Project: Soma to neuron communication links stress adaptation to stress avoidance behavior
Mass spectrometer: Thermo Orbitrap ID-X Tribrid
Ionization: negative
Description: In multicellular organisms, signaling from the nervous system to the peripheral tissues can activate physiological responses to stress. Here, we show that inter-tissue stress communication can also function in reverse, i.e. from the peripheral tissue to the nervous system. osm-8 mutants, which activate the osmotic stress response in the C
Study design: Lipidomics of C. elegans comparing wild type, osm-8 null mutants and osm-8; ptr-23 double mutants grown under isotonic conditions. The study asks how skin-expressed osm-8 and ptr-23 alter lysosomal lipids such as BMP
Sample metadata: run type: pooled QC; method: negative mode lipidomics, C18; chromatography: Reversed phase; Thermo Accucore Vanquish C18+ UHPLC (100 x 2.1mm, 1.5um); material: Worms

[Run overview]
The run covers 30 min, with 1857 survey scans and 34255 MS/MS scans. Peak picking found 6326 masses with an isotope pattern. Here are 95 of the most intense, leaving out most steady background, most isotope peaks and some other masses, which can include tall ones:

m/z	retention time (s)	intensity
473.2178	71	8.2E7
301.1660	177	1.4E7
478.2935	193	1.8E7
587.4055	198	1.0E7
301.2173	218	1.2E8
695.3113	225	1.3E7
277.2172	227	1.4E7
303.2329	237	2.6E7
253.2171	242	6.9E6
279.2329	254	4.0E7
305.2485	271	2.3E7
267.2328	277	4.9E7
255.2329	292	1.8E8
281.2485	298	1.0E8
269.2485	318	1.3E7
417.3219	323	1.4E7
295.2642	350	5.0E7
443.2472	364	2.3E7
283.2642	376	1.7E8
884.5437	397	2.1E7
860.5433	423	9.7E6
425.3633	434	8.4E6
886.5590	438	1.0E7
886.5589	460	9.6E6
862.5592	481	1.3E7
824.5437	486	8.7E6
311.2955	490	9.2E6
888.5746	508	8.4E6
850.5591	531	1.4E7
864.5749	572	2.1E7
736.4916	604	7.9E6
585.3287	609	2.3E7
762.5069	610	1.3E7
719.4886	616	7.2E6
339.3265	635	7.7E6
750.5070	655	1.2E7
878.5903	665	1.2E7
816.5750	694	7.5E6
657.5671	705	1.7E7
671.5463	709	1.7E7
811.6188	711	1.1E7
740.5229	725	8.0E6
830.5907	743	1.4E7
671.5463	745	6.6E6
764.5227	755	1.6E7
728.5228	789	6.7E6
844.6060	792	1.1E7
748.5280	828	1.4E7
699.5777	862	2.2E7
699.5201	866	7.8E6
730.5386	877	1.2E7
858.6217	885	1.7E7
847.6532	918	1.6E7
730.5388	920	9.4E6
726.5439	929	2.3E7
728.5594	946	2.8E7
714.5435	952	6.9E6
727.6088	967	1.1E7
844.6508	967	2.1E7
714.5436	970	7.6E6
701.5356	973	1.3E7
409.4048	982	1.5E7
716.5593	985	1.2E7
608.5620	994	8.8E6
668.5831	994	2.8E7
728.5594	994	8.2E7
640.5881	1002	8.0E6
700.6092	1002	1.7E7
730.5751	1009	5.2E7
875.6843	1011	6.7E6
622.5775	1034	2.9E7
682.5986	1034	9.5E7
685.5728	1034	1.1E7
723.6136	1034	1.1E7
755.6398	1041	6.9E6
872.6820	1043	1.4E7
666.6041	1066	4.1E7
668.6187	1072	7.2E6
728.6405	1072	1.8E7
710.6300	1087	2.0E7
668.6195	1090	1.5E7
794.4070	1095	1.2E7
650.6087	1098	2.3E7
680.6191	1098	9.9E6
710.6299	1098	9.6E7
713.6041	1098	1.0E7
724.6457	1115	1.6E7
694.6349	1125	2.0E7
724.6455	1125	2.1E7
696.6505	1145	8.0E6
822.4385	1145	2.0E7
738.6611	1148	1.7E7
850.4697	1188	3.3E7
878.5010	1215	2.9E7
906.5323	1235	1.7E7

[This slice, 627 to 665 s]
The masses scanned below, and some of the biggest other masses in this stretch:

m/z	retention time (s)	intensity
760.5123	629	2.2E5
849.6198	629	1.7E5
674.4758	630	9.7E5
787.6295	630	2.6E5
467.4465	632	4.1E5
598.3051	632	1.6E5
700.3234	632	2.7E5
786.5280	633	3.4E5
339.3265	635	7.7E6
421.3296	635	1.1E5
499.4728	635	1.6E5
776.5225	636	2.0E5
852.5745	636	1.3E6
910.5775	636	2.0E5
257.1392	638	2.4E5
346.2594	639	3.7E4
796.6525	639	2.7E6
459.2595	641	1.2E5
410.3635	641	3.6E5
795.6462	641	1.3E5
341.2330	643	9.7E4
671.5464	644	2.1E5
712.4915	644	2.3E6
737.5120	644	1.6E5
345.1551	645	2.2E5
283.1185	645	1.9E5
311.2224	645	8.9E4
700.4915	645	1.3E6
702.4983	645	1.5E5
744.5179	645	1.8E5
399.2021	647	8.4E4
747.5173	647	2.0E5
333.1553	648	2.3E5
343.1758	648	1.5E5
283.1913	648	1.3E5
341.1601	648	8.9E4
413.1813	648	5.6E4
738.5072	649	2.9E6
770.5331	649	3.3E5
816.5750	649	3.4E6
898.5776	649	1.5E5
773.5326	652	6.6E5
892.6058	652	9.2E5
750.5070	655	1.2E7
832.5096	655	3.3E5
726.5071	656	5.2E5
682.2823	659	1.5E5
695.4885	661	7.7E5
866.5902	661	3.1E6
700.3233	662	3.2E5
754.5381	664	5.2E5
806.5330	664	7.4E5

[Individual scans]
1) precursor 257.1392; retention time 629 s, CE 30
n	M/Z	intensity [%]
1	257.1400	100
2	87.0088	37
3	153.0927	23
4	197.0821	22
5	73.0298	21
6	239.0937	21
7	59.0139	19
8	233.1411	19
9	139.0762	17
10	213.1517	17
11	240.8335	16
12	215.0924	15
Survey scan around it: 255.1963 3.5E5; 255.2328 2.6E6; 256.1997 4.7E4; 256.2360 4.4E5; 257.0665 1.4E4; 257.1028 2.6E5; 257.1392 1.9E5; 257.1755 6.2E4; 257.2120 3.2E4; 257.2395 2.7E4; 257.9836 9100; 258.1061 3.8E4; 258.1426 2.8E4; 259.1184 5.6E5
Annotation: Best ion formula, uncertain: C13H21O5-. (p = 0.80) The spectrum may be mixed.
Assigned peaks:
- 257.1400 precursor
- 215.0924 C10H15O5-
- 197.0821 C10H13O4-
- 153.0927 C9H13O2-
- 139.0762 C8H11O2-
- 87.0088 C3H3O3-
- 73.0298 C3H5O2-
- 59.0139 C2H3O2-

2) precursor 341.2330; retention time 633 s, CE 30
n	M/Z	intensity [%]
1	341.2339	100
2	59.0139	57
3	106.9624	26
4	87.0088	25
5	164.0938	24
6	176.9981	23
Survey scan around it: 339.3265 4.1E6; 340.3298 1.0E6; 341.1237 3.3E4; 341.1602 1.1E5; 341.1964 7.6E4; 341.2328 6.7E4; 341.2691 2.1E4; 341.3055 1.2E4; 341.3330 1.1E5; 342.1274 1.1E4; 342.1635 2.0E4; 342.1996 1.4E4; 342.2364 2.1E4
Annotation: Best ion formula, uncertain: C19H33O5-. (p = 0.85) The spectrum may be mixed.
Assigned peaks:
- 341.2339 precursor
- 87.0088 C3H3O3-
- 59.0139 C2H3O2-

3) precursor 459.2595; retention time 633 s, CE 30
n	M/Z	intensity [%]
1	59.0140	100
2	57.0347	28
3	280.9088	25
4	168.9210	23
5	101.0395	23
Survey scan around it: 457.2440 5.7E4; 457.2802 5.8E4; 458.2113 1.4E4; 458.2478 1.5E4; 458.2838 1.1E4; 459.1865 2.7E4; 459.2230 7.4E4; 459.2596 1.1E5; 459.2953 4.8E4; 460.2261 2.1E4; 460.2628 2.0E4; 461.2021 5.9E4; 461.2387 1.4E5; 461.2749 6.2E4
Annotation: Best ion formula, uncertain: C23H39O9-. This scan alone may not settle the call. (p = 0.89) The spectrum may be mixed.
Assigned peaks:
- 101.0395 C8H5-
- 59.0140 C2H3O2-
- 57.0347 C3H5O-

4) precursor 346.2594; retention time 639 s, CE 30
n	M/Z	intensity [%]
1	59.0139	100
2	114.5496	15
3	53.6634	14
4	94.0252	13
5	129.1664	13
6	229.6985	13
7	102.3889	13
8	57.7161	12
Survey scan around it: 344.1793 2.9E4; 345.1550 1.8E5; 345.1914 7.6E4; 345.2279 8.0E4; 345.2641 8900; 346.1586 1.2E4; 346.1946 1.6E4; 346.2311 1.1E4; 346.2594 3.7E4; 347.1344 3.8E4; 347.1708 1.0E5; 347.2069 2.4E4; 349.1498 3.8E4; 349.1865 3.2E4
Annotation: Composition C18H36NO5-; not identified further. (p = 0.96) The spectrum may be mixed.
Assigned peaks:
- 59.0139 C2H3O2-

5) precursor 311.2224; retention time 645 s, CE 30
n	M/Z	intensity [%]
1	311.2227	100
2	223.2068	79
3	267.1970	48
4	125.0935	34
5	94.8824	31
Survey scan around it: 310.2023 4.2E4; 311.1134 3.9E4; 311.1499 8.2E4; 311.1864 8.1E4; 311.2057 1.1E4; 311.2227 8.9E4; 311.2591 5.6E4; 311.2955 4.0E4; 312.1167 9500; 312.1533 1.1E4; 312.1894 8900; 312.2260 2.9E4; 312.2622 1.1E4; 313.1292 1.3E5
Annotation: Composition C18H31O4-; not identified further. (p = 0.97).
Assigned peaks:
- 311.2227 precursor
- 267.1970 C16H27O3-
- 223.2068 C15H27O-

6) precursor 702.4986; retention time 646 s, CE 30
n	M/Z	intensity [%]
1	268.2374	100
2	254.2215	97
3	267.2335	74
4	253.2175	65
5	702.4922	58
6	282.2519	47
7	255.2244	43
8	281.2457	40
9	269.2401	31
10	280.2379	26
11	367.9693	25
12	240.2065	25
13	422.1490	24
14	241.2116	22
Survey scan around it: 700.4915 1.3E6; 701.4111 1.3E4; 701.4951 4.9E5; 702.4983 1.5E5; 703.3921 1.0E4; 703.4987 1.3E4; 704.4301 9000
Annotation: Best ion formula, uncertain: C38H71NO8P-. What was isolated is the M+2 isotope of that ion.

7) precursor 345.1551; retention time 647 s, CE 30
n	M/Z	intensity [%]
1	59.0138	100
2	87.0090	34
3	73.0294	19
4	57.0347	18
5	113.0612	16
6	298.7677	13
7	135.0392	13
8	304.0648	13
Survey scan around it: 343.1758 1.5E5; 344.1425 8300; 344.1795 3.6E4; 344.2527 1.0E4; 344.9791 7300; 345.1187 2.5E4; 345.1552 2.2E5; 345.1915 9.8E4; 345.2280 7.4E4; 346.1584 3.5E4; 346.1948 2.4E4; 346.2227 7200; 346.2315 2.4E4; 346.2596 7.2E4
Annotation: Composition C16H25O8-; not identified further. (p = 0.97).
Assigned peaks:
- 113.0612 C6H9O2-
- 87.0090 C3H3O3-
- 73.0294 C3H5O2-
- 59.0138 C2H3O2-
- 57.0347 C3H5O-

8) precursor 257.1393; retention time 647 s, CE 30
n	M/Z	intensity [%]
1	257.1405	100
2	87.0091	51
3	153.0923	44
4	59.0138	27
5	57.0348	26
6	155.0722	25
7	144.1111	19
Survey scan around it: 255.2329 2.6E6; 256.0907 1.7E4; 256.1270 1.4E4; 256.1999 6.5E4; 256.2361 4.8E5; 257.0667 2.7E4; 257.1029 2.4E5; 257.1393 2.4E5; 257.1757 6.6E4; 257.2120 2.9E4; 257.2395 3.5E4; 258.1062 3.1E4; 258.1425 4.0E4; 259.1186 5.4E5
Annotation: Composition C13H21O5-; not identified further. (p = 0.97).
Assigned peaks:
- 257.1405 precursor
- 155.0722 C8H11O3-
- 153.0923 C9H13O2-
- 87.0091 C3H3O3-
- 59.0138 C2H3O2-
- 57.0348 C3H5O-

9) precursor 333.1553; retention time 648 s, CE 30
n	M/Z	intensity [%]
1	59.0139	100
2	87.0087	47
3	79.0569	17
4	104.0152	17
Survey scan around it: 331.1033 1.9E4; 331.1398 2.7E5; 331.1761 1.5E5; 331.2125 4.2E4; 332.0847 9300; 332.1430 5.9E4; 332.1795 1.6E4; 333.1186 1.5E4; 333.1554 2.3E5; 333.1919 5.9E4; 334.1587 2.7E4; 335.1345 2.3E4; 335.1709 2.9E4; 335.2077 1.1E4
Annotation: Composition C15H25O8-; not identified further. (p = 0.92).
Assigned peaks:
- 87.0087 C3H3O3-
- 59.0139 C2H3O2-

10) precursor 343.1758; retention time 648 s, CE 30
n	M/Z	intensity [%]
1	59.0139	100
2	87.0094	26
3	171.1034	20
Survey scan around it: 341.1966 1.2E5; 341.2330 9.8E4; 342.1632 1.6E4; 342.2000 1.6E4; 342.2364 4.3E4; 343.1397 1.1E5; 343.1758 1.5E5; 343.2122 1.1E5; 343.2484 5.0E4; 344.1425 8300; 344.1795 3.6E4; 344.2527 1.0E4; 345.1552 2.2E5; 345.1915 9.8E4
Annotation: Composition C17H27O7-; not identified further. (p = 0.99).
Assigned peaks:
- 171.1034 C9H15O3-
- 87.0094 C3H3O3-
- 59.0139 C2H3O2-

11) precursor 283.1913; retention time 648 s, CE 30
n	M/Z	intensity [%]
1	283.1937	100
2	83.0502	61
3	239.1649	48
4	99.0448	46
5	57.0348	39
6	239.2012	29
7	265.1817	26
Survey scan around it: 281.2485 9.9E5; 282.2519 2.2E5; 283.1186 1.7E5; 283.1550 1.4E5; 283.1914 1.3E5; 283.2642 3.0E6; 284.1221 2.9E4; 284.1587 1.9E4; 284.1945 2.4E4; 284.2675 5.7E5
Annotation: Composition C16H27O4-; not identified further. (p = 0.94).
Assigned peaks:
- 283.1937 precursor
- 265.1817 C16H25O3-
- 239.2012 C15H27O2-
- 239.1649 C14H23O3-
- 99.0448 C5H7O2-
- 83.0502 C5H7O-
- 57.0348 C3H5O-

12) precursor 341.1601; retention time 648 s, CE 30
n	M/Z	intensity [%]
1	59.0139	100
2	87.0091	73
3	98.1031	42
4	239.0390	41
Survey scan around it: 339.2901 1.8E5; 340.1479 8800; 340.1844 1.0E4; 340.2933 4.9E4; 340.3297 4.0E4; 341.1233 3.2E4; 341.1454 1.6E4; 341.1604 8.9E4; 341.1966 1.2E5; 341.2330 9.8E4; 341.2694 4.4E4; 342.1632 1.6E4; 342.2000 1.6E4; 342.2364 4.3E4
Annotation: Composition C17H25O7-; not identified further. (p = 0.98).
Assigned peaks:
- 87.0091 C3H3O3-
- 59.0139 C2H3O2-

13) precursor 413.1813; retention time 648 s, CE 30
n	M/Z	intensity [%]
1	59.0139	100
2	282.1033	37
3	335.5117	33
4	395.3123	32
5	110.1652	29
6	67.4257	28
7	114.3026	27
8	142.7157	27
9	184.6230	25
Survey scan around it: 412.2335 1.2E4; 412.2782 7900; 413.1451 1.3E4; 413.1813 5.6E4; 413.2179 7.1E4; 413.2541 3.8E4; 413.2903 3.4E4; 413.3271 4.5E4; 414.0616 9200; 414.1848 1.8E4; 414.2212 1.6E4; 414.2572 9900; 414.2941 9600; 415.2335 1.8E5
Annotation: Best ion formula, uncertain: C20H29O9-. Much of the strong signal is not assigned to this ion. The spectrum may be mixed.

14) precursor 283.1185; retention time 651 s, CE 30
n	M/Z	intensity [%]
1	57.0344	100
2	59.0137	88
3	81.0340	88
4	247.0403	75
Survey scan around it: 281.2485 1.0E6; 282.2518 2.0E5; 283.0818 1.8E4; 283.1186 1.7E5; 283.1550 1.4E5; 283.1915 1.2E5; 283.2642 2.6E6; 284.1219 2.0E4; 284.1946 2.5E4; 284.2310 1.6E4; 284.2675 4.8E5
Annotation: Composition C14H19O6-; not identified further. (p = 0.96).
Assigned peaks:
- 81.0340 C5H5O-
- 59.0137 C2H3O2-
- 57.0344 C3H5O-

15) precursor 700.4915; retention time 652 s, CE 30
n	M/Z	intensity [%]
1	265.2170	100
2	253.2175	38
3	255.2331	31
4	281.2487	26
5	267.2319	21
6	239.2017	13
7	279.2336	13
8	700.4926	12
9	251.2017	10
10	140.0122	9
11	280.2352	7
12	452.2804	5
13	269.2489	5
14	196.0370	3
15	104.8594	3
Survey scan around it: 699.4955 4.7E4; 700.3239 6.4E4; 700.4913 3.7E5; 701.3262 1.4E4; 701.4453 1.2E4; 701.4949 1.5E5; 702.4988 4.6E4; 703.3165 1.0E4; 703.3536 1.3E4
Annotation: Level 3: PE 33:2 | C38H72NO8P | [M-H]-.
Assigned peaks:
- 700.4926 precursor
- 281.2487 C18H33O2-
- 279.2336 C18H31O2-
- 269.2489 C17H33O2-
- 265.2170 C17H29O2-
- 255.2331 C16H31O2-
- 253.2175 C16H29O2-
- 251.2017 C16H27O2-
- 239.2017 C15H27O2-
- 140.0122 C2H7NO4P-

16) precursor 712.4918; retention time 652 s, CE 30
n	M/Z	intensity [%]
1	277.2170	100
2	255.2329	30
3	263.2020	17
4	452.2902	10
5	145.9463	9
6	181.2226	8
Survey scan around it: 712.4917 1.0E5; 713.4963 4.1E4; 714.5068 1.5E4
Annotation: C39H71NO8P-; most likely C39H72NO8P as [M-H]-. No structure assigned. (p = 0.95).
Assigned peaks:
- 277.2170 C18H29O2-
- 263.2020 C17H27O2-
- 255.2329 C16H31O2-

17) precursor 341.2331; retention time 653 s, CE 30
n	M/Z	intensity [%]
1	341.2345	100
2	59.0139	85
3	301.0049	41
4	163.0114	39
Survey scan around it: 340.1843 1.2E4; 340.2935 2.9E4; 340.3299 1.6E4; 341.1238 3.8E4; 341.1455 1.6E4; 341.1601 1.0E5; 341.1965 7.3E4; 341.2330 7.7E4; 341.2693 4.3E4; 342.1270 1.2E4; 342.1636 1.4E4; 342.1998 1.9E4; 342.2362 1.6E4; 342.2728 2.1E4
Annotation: Composition C19H33O5-; not identified further. (p = 0.92).
Assigned peaks:
- 341.2345 precursor
- 59.0139 C2H3O2-

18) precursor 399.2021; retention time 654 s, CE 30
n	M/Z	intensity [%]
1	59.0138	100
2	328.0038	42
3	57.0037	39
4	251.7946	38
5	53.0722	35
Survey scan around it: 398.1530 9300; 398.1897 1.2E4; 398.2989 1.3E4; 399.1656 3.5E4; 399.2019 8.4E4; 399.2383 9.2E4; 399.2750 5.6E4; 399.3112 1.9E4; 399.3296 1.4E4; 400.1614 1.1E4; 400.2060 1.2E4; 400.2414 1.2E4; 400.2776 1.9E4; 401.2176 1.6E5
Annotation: Composition C20H31O8-; not identified further. This scan alone may not settle the call. Much of the strong signal is not assigned to this ion. The spectrum may be mixed.

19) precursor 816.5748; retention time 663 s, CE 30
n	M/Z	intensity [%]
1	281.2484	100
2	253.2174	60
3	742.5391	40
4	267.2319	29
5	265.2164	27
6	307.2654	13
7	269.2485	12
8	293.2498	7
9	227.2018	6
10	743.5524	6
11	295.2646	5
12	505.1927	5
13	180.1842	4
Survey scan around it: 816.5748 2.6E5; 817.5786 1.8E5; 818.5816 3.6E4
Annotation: Lipid: PC 34:2 (C42H80NO8P, [M+CH3COO]-). Sum composition; the individual chains are not resolved.
Assigned peaks:
- 742.5391 C41H77NO8P-
- 295.2646 C19H35O2-
- 281.2484 C18H33O2-
- 269.2485 C17H33O2-
- 265.2164 C17H29O2-
- 253.2174 C16H29O2-
- 227.2018 C14H27O2-

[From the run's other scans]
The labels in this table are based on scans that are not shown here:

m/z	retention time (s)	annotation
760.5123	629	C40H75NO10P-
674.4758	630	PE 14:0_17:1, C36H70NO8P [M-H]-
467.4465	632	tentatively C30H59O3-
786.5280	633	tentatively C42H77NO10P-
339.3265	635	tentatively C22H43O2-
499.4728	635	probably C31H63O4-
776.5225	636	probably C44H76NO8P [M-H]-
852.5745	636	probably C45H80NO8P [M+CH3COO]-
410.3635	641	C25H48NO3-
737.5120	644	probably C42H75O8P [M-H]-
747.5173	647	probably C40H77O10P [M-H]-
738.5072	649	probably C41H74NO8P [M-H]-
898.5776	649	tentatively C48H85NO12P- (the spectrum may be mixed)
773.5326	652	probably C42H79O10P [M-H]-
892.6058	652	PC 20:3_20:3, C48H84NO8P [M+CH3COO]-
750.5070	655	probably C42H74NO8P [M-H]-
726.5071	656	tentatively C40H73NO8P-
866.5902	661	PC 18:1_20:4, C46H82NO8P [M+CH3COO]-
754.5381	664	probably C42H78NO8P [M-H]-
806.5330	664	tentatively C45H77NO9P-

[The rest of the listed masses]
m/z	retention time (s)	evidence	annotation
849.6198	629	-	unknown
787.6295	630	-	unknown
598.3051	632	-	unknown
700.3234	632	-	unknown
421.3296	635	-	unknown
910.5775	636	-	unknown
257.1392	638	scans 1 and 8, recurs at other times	tentatively C13H21O5- (the spectrum may be mixed) (perhaps background, or a peak's tail)
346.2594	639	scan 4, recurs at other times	C18H36NO5- (the spectrum may be mixed) (perhaps background, or a peak's tail)
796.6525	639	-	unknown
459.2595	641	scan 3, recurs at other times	tentatively C23H39O9- (the spectrum may be mixed) (perhaps background, or a peak's tail)
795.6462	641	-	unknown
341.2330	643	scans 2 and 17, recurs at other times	tentatively C19H33O5- (the spectrum may be mixed) (perhaps background, or a peak's tail)
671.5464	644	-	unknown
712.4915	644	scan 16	probably C39H72NO8P [M-H]-
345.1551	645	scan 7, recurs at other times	C16H25O8- (perhaps background, or a peak's tail)
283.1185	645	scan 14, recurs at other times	C14H19O6- (perhaps background, or a peak's tail)
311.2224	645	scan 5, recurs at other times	C18H31O4- (perhaps background, or a peak's tail)
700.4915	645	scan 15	PE 33:2, C38H72NO8P [M-H]-
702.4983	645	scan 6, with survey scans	probably an isotope peak of 700.4915
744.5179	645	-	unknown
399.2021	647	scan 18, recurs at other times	probably C20H31O8- (the spectrum may be mixed) (perhaps background, or a peak's tail)
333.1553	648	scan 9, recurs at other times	C15H25O8- (perhaps background, or a peak's tail)
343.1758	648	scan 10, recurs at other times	C17H27O7- (perhaps background, or a peak's tail)
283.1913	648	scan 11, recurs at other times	C16H27O4- (perhaps background, or a peak's tail)
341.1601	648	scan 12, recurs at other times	C17H25O7- (perhaps background, or a peak's tail)
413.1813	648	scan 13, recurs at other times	tentatively C20H29O9- (the spectrum may be mixed) (perhaps background, or a peak's tail)
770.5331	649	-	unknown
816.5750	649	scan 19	PC 34:2, C42H80NO8P [M+CH3COO]-
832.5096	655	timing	probably [M-H+CH3COONa]- of the molecule that gives 750.5070 (C42H74NO8P)
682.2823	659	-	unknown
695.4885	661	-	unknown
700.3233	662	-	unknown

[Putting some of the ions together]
- At 655 s, 2 masses probably come from one molecule, C42H74NO8P: 750.5070 [M-H]- and 832.5096 [M-H+CH3COONa]-.